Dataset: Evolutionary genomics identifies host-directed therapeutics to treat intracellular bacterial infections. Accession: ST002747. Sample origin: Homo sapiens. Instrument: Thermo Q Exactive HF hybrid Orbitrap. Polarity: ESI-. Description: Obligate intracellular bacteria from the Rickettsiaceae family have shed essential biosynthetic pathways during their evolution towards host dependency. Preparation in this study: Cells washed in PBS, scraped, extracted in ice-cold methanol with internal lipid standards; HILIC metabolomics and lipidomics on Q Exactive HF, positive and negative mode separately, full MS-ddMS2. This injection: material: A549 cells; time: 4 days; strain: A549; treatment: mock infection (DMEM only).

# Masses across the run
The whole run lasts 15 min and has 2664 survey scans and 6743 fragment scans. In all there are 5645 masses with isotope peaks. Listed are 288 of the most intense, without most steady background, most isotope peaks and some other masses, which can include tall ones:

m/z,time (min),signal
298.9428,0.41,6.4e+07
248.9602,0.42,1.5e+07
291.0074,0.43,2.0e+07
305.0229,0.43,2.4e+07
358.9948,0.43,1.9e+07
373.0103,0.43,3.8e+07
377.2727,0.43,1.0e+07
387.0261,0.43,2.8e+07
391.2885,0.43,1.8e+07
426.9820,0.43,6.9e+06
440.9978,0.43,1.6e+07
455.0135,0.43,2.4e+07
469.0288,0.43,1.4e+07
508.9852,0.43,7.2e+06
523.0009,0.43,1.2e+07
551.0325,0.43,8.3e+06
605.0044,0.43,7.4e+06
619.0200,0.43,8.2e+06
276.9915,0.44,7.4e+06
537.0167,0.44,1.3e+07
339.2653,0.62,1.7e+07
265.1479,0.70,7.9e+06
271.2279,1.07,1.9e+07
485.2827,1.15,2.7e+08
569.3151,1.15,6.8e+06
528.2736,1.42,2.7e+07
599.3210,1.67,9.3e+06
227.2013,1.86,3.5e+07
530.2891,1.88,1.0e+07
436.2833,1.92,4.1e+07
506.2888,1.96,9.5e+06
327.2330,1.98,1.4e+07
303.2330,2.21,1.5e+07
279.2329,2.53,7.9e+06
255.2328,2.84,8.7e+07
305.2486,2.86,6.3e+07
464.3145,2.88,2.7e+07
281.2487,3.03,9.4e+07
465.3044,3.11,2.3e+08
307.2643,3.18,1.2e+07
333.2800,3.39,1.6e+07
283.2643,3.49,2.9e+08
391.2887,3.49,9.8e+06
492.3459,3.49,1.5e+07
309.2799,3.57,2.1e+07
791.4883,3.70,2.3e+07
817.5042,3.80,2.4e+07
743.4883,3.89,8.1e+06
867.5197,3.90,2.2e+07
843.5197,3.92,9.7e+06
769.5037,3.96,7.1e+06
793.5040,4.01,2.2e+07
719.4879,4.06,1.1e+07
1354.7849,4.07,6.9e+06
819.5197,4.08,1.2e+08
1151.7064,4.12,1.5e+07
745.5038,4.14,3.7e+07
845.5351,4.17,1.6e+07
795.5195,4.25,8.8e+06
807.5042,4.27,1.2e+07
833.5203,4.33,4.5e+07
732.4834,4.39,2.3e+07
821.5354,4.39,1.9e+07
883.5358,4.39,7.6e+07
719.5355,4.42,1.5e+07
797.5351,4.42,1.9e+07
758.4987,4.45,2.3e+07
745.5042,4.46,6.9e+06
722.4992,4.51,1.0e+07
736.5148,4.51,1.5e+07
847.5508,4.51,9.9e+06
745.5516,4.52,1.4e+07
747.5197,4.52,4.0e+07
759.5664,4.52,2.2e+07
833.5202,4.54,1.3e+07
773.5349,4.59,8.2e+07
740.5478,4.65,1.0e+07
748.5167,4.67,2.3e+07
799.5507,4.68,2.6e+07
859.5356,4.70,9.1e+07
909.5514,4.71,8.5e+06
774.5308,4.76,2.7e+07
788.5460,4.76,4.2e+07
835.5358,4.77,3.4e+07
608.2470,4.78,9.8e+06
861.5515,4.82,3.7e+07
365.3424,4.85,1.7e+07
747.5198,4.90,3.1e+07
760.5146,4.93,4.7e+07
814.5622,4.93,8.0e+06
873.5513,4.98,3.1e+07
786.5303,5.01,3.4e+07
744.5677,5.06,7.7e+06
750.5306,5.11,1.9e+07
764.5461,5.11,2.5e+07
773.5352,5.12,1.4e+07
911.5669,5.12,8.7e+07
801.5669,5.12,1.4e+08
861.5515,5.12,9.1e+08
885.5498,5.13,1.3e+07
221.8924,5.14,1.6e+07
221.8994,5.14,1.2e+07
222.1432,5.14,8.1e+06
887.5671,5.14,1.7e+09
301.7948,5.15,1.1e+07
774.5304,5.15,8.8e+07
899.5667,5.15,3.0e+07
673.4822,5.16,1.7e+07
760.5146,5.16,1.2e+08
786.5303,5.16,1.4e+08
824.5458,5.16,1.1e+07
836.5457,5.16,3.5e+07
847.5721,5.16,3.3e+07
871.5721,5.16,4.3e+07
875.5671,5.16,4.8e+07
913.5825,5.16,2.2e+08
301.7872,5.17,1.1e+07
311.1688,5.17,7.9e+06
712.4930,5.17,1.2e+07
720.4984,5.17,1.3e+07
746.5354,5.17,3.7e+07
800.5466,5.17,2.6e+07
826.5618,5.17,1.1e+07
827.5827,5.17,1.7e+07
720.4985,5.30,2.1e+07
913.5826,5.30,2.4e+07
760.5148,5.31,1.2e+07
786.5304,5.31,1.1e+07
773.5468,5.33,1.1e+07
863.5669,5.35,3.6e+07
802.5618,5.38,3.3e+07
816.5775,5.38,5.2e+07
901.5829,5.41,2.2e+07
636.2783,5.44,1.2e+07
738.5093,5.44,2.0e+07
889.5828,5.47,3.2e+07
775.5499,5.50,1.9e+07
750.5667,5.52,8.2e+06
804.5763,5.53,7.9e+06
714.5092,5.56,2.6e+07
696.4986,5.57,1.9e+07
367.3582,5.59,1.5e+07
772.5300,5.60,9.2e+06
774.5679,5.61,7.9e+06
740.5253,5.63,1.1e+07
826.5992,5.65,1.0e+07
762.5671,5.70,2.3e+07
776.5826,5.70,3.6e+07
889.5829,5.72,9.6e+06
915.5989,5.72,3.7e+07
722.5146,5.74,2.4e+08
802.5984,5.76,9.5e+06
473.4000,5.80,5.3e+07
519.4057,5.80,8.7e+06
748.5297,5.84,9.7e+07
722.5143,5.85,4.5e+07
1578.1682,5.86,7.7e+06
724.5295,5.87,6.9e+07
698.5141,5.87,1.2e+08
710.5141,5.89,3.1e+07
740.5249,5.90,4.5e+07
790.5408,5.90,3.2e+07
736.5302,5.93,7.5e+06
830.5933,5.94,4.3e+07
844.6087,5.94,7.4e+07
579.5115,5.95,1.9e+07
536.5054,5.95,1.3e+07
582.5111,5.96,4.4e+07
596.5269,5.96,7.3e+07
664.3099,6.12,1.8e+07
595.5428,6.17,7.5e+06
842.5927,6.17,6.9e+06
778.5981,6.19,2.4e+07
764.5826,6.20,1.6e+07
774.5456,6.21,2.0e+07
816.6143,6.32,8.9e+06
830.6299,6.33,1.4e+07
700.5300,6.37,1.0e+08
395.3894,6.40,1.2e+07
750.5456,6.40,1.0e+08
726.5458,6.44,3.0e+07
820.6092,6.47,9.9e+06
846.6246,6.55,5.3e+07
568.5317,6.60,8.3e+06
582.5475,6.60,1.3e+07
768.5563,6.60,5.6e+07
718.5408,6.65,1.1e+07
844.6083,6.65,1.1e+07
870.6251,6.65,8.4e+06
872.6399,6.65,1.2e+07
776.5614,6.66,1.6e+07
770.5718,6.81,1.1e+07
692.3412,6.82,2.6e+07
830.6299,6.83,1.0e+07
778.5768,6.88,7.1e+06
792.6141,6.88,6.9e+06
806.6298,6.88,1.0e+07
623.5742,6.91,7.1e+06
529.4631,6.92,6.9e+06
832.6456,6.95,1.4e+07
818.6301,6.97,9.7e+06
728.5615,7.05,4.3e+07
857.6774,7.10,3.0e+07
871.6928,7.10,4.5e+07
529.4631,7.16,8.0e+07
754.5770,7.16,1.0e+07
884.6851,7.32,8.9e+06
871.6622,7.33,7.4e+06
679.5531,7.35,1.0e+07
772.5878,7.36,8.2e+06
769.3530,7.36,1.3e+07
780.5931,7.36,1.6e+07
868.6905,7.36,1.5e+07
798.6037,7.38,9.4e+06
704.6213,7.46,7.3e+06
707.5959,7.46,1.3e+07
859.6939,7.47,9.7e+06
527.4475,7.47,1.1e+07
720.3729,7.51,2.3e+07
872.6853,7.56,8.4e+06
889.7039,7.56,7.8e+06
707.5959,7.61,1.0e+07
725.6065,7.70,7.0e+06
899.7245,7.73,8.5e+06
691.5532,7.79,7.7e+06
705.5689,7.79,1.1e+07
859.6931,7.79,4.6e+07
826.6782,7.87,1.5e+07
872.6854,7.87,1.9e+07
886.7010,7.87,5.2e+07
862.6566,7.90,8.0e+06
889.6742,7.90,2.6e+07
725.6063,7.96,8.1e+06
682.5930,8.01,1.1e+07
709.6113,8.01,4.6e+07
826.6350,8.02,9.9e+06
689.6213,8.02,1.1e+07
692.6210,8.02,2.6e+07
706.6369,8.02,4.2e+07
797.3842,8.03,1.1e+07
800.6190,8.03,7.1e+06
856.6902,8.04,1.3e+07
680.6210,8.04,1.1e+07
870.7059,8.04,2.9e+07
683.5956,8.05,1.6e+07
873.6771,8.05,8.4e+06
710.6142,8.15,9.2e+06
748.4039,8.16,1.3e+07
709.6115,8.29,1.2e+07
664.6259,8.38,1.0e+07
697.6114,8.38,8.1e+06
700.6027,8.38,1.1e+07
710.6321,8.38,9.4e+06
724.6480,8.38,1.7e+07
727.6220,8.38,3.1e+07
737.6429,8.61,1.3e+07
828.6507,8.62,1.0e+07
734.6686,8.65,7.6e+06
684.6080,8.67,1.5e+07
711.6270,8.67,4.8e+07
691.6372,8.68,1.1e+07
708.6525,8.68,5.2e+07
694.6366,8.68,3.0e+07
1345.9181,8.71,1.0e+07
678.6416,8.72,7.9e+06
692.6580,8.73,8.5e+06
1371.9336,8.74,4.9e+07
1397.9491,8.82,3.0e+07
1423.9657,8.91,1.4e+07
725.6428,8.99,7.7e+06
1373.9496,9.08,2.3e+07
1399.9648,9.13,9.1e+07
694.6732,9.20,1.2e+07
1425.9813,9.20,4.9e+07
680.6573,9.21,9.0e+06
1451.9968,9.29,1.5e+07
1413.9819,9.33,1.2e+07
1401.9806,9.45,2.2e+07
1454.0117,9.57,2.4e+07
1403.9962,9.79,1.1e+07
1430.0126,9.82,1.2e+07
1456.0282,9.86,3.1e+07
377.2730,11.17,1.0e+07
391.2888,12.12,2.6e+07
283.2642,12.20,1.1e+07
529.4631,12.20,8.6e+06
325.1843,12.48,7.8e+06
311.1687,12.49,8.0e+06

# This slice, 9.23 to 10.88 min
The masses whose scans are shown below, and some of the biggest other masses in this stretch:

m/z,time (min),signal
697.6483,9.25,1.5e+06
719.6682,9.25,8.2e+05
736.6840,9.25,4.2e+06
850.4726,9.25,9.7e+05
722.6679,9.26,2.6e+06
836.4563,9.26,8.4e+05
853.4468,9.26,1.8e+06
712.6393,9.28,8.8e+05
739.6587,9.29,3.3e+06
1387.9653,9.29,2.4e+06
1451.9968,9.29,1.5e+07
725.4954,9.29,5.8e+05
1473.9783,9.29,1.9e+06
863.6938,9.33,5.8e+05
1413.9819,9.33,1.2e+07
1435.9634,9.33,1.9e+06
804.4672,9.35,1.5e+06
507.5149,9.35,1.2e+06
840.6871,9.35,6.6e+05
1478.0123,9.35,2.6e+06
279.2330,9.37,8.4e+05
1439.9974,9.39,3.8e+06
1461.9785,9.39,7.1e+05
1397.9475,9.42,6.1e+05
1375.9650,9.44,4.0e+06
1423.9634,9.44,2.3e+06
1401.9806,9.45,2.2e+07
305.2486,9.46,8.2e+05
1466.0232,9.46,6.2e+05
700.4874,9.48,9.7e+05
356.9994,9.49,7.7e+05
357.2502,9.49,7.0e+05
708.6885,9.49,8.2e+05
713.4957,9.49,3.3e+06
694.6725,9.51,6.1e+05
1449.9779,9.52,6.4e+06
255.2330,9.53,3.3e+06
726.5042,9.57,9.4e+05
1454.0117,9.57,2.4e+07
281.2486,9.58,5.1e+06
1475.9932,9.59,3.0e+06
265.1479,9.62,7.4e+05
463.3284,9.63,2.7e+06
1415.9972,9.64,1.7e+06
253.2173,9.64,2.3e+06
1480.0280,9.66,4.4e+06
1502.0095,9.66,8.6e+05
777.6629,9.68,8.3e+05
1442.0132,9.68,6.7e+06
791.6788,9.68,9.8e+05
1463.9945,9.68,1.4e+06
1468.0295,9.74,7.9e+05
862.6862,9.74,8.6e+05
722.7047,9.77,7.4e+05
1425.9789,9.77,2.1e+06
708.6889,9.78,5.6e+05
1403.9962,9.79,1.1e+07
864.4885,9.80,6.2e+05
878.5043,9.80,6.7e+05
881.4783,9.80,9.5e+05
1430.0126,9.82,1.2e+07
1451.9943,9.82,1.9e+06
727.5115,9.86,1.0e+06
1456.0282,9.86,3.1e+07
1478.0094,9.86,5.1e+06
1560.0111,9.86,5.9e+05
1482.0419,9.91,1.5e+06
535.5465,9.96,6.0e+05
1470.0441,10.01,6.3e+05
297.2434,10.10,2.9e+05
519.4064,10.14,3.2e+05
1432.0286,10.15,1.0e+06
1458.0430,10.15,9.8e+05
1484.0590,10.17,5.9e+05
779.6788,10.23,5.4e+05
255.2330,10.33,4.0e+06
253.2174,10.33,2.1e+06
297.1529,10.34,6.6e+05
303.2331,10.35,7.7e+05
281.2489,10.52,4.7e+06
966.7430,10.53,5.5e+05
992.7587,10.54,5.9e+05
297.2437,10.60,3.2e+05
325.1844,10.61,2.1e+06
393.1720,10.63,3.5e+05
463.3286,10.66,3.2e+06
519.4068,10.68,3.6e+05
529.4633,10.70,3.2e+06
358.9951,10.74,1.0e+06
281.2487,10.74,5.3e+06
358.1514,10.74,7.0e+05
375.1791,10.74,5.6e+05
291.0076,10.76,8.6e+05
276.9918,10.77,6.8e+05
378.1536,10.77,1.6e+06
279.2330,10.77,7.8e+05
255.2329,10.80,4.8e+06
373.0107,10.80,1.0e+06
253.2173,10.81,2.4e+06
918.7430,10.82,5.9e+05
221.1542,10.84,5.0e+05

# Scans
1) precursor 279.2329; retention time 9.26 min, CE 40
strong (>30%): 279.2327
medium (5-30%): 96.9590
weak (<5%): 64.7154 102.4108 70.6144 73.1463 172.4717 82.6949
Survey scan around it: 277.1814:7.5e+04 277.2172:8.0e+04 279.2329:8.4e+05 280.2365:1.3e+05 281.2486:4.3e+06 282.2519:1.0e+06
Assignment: Ion formula probably C18H31O2-. A better scan would help confirm this.

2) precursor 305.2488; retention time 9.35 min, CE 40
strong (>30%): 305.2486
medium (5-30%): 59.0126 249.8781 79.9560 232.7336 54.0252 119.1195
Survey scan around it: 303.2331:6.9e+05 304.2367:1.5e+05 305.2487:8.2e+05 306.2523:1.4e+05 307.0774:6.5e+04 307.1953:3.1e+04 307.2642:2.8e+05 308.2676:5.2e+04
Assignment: Ion formula probably C20H33O2-. A better scan would help confirm this.

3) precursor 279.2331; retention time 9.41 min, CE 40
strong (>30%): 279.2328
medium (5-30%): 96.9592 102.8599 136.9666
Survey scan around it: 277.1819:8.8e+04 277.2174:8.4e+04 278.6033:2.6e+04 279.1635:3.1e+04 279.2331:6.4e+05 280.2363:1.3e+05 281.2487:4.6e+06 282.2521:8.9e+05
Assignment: Ion formula probably C18H31O2-. A better scan would help confirm this.

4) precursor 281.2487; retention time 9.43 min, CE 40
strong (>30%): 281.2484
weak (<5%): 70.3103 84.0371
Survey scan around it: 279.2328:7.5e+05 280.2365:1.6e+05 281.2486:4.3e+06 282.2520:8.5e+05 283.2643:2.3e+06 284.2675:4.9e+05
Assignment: Ion formula probably C18H33O2-. A better scan would help confirm this.

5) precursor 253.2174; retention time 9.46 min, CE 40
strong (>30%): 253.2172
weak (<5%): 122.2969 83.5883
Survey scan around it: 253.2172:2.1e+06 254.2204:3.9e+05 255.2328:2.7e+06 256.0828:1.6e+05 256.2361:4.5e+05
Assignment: Ion formula probably C16H29O2-. A better scan would help confirm this.

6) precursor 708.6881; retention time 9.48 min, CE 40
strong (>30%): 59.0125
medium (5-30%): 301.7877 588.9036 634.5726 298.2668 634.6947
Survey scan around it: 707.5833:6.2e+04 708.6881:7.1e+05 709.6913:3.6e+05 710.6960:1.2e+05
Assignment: Ion formula probably C45H90NO4-. A better scan would help confirm this.

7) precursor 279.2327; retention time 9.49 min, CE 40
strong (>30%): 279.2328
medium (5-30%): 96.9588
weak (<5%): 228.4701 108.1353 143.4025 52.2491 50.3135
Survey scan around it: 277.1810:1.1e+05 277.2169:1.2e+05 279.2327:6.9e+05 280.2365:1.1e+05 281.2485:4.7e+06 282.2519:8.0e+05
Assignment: Ion formula probably C18H31O2-. A better scan would help confirm this.

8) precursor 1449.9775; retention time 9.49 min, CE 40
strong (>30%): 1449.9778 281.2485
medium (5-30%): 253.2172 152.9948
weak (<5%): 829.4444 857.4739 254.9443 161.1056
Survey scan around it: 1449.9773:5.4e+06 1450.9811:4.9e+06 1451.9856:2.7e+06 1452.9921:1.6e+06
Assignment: Ion formula probably C81H143O17P2-.
Annotated peaks:
  152.9948 C3H6O5P-
  253.2172 C16H29O2-
  281.2485 C18H33O2-
  1449.9778 C81H143O17P2- precursor

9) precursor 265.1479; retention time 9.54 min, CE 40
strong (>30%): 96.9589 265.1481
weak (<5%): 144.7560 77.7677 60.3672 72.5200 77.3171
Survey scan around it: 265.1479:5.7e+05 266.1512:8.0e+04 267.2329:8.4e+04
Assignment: Composition C12H25O4S-; not identified further. A better scan would help confirm this.

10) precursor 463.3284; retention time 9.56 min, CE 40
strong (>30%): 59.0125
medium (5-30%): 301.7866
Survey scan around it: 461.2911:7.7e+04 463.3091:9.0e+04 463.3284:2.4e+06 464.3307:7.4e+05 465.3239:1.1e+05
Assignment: Ion formula probably C24H47O8-. A better scan would help confirm this.

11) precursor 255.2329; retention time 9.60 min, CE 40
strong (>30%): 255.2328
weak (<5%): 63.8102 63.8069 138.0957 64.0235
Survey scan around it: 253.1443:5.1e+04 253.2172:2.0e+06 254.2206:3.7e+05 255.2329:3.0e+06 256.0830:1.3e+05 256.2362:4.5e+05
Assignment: Ion formula probably C16H31O2-. A better scan would help confirm this.

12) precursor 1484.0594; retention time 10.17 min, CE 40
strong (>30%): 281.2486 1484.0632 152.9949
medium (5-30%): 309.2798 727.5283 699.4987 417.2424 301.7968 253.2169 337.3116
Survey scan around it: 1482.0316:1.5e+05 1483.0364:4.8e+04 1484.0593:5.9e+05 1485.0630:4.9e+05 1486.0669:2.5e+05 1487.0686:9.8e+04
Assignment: Ion C83H153O17P2-, likely [M-H]- of C83H154O17P2; structure open. Class: Glycerophospholipids.
Annotated peaks:
  152.9949 C3H6O5P-
  253.2169 C16H29O2-
  281.2486 C18H33O2-
  309.2798 C20H37O2-
  337.3116 C22H41O2-
  417.2424 C28H33O3-
  1484.0632 C83H153O17P2- precursor

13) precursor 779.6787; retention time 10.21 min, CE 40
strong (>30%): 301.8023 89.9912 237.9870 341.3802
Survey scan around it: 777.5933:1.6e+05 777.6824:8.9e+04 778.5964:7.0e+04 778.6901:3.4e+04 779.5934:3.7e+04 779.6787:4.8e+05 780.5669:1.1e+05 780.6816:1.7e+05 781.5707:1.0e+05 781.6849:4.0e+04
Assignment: Ion formula probably C48H91O7-. A better scan would help confirm this. Some main peaks are unassigned, so the spectrum may be mixed.

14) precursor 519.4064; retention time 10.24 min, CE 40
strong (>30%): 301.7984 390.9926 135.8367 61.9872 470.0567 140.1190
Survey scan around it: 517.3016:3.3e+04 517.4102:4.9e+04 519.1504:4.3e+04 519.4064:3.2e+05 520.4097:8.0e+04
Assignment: Ion formula probably C32H55O5-. A better scan would help confirm this. Some main peaks are unassigned, so the spectrum may be mixed.

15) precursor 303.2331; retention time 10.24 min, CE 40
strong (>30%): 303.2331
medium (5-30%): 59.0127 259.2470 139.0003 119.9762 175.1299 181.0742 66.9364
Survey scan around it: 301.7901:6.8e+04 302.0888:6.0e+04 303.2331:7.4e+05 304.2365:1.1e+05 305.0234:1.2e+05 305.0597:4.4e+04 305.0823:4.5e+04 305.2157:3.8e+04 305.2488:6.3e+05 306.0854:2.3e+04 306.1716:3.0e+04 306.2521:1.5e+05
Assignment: Composition C20H31O2-; not identified further. A better scan would help confirm this.

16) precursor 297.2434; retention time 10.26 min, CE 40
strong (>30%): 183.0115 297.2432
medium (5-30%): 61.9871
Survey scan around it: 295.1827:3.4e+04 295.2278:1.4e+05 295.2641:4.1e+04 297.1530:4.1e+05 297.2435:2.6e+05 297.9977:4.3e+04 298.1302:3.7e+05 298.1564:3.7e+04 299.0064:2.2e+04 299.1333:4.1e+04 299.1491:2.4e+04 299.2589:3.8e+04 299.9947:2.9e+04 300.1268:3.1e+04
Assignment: Ion formula probably C18H33O3-. A better scan would help confirm this. The spectrum may be mixed.

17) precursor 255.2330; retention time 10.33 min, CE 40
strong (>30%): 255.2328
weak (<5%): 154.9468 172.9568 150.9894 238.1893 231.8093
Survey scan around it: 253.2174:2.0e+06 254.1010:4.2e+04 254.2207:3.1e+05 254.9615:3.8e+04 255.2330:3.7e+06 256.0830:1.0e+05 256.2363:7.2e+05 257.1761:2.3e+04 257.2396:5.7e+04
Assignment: Ion formula probably C16H31O2-. A better scan would help confirm this.

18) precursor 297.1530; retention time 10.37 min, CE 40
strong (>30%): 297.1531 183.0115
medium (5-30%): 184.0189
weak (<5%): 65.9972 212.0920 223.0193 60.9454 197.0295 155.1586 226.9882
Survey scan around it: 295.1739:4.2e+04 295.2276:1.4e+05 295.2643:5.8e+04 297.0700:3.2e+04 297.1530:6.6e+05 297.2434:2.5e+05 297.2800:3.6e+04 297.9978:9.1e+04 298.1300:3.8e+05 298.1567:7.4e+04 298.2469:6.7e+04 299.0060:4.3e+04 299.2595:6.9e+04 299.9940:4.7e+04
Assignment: Reads as metal adduct ion.

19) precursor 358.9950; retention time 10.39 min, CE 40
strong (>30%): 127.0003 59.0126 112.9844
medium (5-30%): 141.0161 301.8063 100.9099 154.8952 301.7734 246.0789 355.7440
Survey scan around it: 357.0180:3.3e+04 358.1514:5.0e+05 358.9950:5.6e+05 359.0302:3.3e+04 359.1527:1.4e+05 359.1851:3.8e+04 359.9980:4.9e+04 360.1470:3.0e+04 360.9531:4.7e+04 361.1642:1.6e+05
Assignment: Reads as salt cluster ion (C8H9O8F3Na3-).

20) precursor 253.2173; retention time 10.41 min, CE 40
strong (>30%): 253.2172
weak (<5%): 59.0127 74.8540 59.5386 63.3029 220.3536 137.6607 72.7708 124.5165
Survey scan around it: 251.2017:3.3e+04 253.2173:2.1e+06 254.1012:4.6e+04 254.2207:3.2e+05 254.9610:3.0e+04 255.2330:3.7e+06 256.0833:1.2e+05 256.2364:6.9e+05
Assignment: Ion formula probably C16H29O2-. A better scan would help confirm this.

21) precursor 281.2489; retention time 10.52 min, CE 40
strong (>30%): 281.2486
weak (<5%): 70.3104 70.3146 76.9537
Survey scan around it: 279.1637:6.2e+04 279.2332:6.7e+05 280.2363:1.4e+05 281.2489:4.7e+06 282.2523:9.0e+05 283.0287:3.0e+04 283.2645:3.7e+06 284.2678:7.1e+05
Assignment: Ion formula probably C18H33O2-. A better scan would help confirm this.

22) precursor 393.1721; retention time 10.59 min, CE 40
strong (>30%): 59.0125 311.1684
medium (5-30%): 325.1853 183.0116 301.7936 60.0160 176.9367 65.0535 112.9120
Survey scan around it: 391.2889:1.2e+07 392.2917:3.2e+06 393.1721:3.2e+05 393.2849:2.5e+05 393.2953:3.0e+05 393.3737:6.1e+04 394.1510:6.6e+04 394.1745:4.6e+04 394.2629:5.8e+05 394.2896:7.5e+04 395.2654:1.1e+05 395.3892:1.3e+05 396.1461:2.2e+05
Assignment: Ion formula probably C19H30NaO5S-. Another ion of the same compound would help confirm this. The spectrum may be mixed.

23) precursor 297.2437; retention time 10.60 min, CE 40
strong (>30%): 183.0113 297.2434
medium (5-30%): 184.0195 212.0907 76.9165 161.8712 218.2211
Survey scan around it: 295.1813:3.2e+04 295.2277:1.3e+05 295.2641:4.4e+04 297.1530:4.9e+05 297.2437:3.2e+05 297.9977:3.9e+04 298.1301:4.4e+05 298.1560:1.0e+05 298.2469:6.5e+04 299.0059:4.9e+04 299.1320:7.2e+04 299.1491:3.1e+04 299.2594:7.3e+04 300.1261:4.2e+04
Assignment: Composition C18H33O3-; not identified further. A better scan would help confirm this. The spectrum may be mixed.

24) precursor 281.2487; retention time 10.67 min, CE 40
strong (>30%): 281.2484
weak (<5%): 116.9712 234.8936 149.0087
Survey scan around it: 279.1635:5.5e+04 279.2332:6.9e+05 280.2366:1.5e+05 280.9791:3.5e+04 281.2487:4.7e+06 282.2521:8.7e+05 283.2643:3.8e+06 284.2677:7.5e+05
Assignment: Ion formula probably C18H33O2-. A better scan would help confirm this.

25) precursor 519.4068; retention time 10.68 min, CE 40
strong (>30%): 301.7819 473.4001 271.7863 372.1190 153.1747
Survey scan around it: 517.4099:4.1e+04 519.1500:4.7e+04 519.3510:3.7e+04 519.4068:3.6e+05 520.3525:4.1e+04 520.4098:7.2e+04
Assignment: Ion formula probably C32H55O5-. A better scan would help confirm this. Some main peaks are unassigned, so the spectrum may be mixed.

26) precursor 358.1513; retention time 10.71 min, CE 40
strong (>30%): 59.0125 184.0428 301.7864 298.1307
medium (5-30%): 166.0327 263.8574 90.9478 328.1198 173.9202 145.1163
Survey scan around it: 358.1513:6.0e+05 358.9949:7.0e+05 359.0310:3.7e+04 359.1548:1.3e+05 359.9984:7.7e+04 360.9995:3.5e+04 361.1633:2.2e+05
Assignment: Ion formula probably C16H24NO8-. Some main peaks are unassigned, so the spectrum may be mixed.

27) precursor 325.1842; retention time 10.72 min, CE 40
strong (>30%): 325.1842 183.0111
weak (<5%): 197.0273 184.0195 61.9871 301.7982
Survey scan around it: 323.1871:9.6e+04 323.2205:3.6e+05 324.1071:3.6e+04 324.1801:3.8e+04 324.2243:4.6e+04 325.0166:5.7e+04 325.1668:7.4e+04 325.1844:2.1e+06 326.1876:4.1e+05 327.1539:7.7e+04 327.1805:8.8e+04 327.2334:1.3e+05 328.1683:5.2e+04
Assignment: Tentatively 4-dodecan-6-ylbenzenesulfonic acid, CCCCCCC(CCCCC)c1ccc(S(=O)(=O)O)cc1 or a related isomer (C18H30O3S, [M-H]-). Class: Benzene and substituted derivatives.
Annotated peaks:
  183.0111 C8H7O3S-
  197.0273 C9H9O3S-
  325.1842 C18H29O3S- precursor

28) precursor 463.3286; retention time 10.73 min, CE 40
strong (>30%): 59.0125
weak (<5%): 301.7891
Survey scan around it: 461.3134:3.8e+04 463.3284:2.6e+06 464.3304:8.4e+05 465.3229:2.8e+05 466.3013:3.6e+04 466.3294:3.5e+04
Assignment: Ion formula probably C24H47O8-.

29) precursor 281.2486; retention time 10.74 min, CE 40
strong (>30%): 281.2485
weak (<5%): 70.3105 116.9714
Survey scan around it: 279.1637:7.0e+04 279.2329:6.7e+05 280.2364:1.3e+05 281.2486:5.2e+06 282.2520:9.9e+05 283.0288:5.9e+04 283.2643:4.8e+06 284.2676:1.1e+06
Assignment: Ion formula probably C18H33O2-. A better scan would help confirm this.

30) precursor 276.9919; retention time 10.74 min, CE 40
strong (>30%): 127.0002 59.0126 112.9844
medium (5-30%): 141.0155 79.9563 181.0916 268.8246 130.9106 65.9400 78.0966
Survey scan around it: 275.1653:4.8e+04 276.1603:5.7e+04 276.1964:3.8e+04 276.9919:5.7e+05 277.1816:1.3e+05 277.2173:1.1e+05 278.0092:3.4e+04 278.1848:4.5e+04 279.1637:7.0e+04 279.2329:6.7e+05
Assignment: Reads as magnesium adduct ion (MgC15H6O2Cl-).

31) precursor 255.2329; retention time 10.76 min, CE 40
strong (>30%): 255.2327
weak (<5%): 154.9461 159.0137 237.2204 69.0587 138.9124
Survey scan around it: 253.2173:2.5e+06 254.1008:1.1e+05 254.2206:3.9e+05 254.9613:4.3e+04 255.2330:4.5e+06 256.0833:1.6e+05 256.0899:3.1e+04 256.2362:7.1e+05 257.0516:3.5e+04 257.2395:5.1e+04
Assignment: Ion formula probably C16H31O2-. A better scan would help confirm this.

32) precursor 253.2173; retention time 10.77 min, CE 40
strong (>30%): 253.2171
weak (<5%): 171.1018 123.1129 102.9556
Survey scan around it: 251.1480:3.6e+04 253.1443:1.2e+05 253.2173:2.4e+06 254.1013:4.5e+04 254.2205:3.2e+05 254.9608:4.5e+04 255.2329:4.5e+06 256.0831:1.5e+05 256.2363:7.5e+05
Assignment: Ion formula probably C16H29O2-. A better scan would help confirm this.

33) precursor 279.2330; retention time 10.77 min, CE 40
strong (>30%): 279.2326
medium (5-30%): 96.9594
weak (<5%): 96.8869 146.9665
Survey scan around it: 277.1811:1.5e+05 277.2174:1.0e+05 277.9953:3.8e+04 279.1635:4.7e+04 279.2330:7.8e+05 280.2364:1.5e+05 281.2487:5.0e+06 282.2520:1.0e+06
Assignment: Ion formula probably C18H31O2-. A better scan would help confirm this.

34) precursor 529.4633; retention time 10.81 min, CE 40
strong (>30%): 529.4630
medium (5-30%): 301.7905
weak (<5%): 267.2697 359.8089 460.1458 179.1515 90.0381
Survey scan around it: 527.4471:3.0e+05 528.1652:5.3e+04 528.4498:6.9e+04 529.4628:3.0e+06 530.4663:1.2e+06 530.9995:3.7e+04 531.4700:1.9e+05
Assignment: Ion formula probably C35H61O3-. A better scan would help confirm this.

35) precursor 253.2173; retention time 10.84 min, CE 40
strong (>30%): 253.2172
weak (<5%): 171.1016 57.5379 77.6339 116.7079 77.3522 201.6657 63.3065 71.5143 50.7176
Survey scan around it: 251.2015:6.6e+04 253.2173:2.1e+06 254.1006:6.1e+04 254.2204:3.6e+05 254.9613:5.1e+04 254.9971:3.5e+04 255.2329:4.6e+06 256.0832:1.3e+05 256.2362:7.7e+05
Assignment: Ion formula probably C16H29O2-. A better scan would help confirm this.

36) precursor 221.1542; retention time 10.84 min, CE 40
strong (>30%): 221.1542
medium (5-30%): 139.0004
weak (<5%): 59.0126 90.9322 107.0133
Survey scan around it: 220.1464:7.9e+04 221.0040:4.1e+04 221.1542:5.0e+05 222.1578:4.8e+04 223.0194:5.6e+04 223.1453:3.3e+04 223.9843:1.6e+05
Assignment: Ion formula probably C14H21O2-. May be an in-source fragment.

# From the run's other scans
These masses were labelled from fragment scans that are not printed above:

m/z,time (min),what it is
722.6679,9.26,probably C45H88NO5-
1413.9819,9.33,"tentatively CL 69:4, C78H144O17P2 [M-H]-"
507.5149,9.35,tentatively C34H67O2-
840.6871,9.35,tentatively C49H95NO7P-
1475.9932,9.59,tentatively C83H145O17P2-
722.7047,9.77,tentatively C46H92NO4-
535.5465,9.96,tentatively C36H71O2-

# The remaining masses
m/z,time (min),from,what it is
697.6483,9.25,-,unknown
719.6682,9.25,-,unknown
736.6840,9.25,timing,probably [M+CH3COO]- of the molecule that gives 722.6679 (C44H87NO3)
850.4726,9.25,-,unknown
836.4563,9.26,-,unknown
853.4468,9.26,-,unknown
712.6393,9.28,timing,probably [M+Cl]- of the molecule that gives 722.6679 (C44H87NO3)
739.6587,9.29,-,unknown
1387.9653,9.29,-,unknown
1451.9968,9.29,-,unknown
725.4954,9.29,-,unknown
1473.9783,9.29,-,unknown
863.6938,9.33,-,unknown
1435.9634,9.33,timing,probably [M+Na-2H]- of the molecule that gives 1413.9819 (tentatively CL 69:4)
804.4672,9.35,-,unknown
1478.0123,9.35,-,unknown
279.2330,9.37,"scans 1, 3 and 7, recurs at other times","tentatively C18H31O2- (perhaps background, or a peak's tail)"
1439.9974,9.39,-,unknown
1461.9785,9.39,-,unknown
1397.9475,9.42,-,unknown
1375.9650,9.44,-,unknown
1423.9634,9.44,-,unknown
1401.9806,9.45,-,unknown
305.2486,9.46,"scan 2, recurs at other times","tentatively C20H33O2- (perhaps background, or a peak's tail)"
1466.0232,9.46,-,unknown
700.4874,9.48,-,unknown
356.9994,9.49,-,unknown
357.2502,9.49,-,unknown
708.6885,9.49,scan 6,tentatively C45H90NO4-
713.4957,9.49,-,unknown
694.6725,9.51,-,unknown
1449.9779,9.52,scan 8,tentatively C81H143O17P2-
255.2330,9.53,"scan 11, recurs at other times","tentatively C16H31O2- (perhaps background, or a peak's tail)"
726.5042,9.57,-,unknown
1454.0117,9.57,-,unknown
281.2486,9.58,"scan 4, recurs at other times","tentatively C18H33O2- (perhaps background, or a peak's tail)"
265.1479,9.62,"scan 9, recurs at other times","probably C12H25O4S- (perhaps background, or a peak's tail)"
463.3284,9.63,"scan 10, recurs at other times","tentatively C24H47O8- (perhaps background, or a peak's tail)"
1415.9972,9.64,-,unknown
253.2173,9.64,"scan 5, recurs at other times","tentatively C16H29O2- (perhaps background, or a peak's tail)"
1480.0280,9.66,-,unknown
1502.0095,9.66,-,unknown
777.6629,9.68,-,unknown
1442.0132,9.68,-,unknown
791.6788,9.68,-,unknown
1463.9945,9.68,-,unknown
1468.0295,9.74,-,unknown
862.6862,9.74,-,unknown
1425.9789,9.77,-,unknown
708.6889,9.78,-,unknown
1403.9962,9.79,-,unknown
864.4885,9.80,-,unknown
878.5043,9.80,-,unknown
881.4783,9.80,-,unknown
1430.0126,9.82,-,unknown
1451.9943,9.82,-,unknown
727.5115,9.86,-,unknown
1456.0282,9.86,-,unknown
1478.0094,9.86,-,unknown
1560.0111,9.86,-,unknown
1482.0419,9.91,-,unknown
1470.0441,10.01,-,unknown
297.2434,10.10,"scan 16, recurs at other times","tentatively C18H33O3- (the spectrum may be mixed) (perhaps background, or a peak's tail)"
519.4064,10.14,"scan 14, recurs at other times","tentatively C32H55O5- (the spectrum may be mixed) (perhaps background, or a peak's tail)"
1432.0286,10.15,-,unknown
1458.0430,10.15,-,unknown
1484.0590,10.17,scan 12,probably C83H154O17P2 [M-H]-
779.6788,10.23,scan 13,tentatively C48H91O7- (the spectrum may be mixed)
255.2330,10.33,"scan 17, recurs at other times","tentatively C16H31O2- (perhaps background, or a peak's tail)"
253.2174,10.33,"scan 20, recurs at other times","tentatively C16H29O2- (perhaps background, or a peak's tail)"
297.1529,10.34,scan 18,probably a metal adduct ion
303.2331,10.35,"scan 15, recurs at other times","probably C20H31O2- (perhaps background, or a peak's tail)"
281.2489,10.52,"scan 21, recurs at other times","tentatively C18H33O2- (perhaps background, or a peak's tail)"
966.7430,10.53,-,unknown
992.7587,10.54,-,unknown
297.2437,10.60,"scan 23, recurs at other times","probably C18H33O3- (the spectrum may be mixed) (perhaps background, or a peak's tail)"
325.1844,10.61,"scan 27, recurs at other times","tentatively 4-dodecan-6-ylbenzenesulfonic acid or an isomer, C18H30O3S [M-H]-, usually a lab contaminant (perhaps background, or a peak's tail)"
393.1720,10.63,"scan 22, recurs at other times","tentatively C19H30NaO5S- (the spectrum may be mixed) (perhaps background, or a peak's tail)"
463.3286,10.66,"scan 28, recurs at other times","tentatively C24H47O8- (perhaps background, or a peak's tail)"
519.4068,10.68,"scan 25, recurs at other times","tentatively C32H55O5- (the spectrum may be mixed) (perhaps background, or a peak's tail)"
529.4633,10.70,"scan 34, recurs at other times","tentatively C35H61O3- (perhaps background, or a peak's tail)"
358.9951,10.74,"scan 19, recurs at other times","probably a salt cluster ion (perhaps background, or a peak's tail)"
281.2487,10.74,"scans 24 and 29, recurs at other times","tentatively C18H33O2- (perhaps background, or a peak's tail)"
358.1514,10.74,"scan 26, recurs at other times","tentatively C16H24NO8- (the spectrum may be mixed) (perhaps background, or a peak's tail)"
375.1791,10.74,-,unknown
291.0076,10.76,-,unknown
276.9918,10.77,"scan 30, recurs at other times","probably a magnesium adduct ion (perhaps background, or a peak's tail)"
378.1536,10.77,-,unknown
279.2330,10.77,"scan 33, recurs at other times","tentatively C18H31O2- (perhaps background, or a peak's tail)"
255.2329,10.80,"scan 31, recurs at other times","tentatively C16H31O2- (perhaps background, or a peak's tail)"
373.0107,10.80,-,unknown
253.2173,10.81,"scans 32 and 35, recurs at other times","tentatively C16H29O2- (perhaps background, or a peak's tail)"
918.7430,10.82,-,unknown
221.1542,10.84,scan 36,tentatively C14H21O2-

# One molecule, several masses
- At 9.26 min, 3 masses probably come from one molecule, C44H87NO3: 722.6679 [M+HCOO]-, 736.6840 [M+CH3COO]- and 712.6393 [M+Cl]-.
- At 9.33 min, 2 masses probably come from one molecule, tentatively CL 69:4 (C78H144O17P2): 1413.9819 [M-H]- and 1435.9634 [M+Na-2H]-.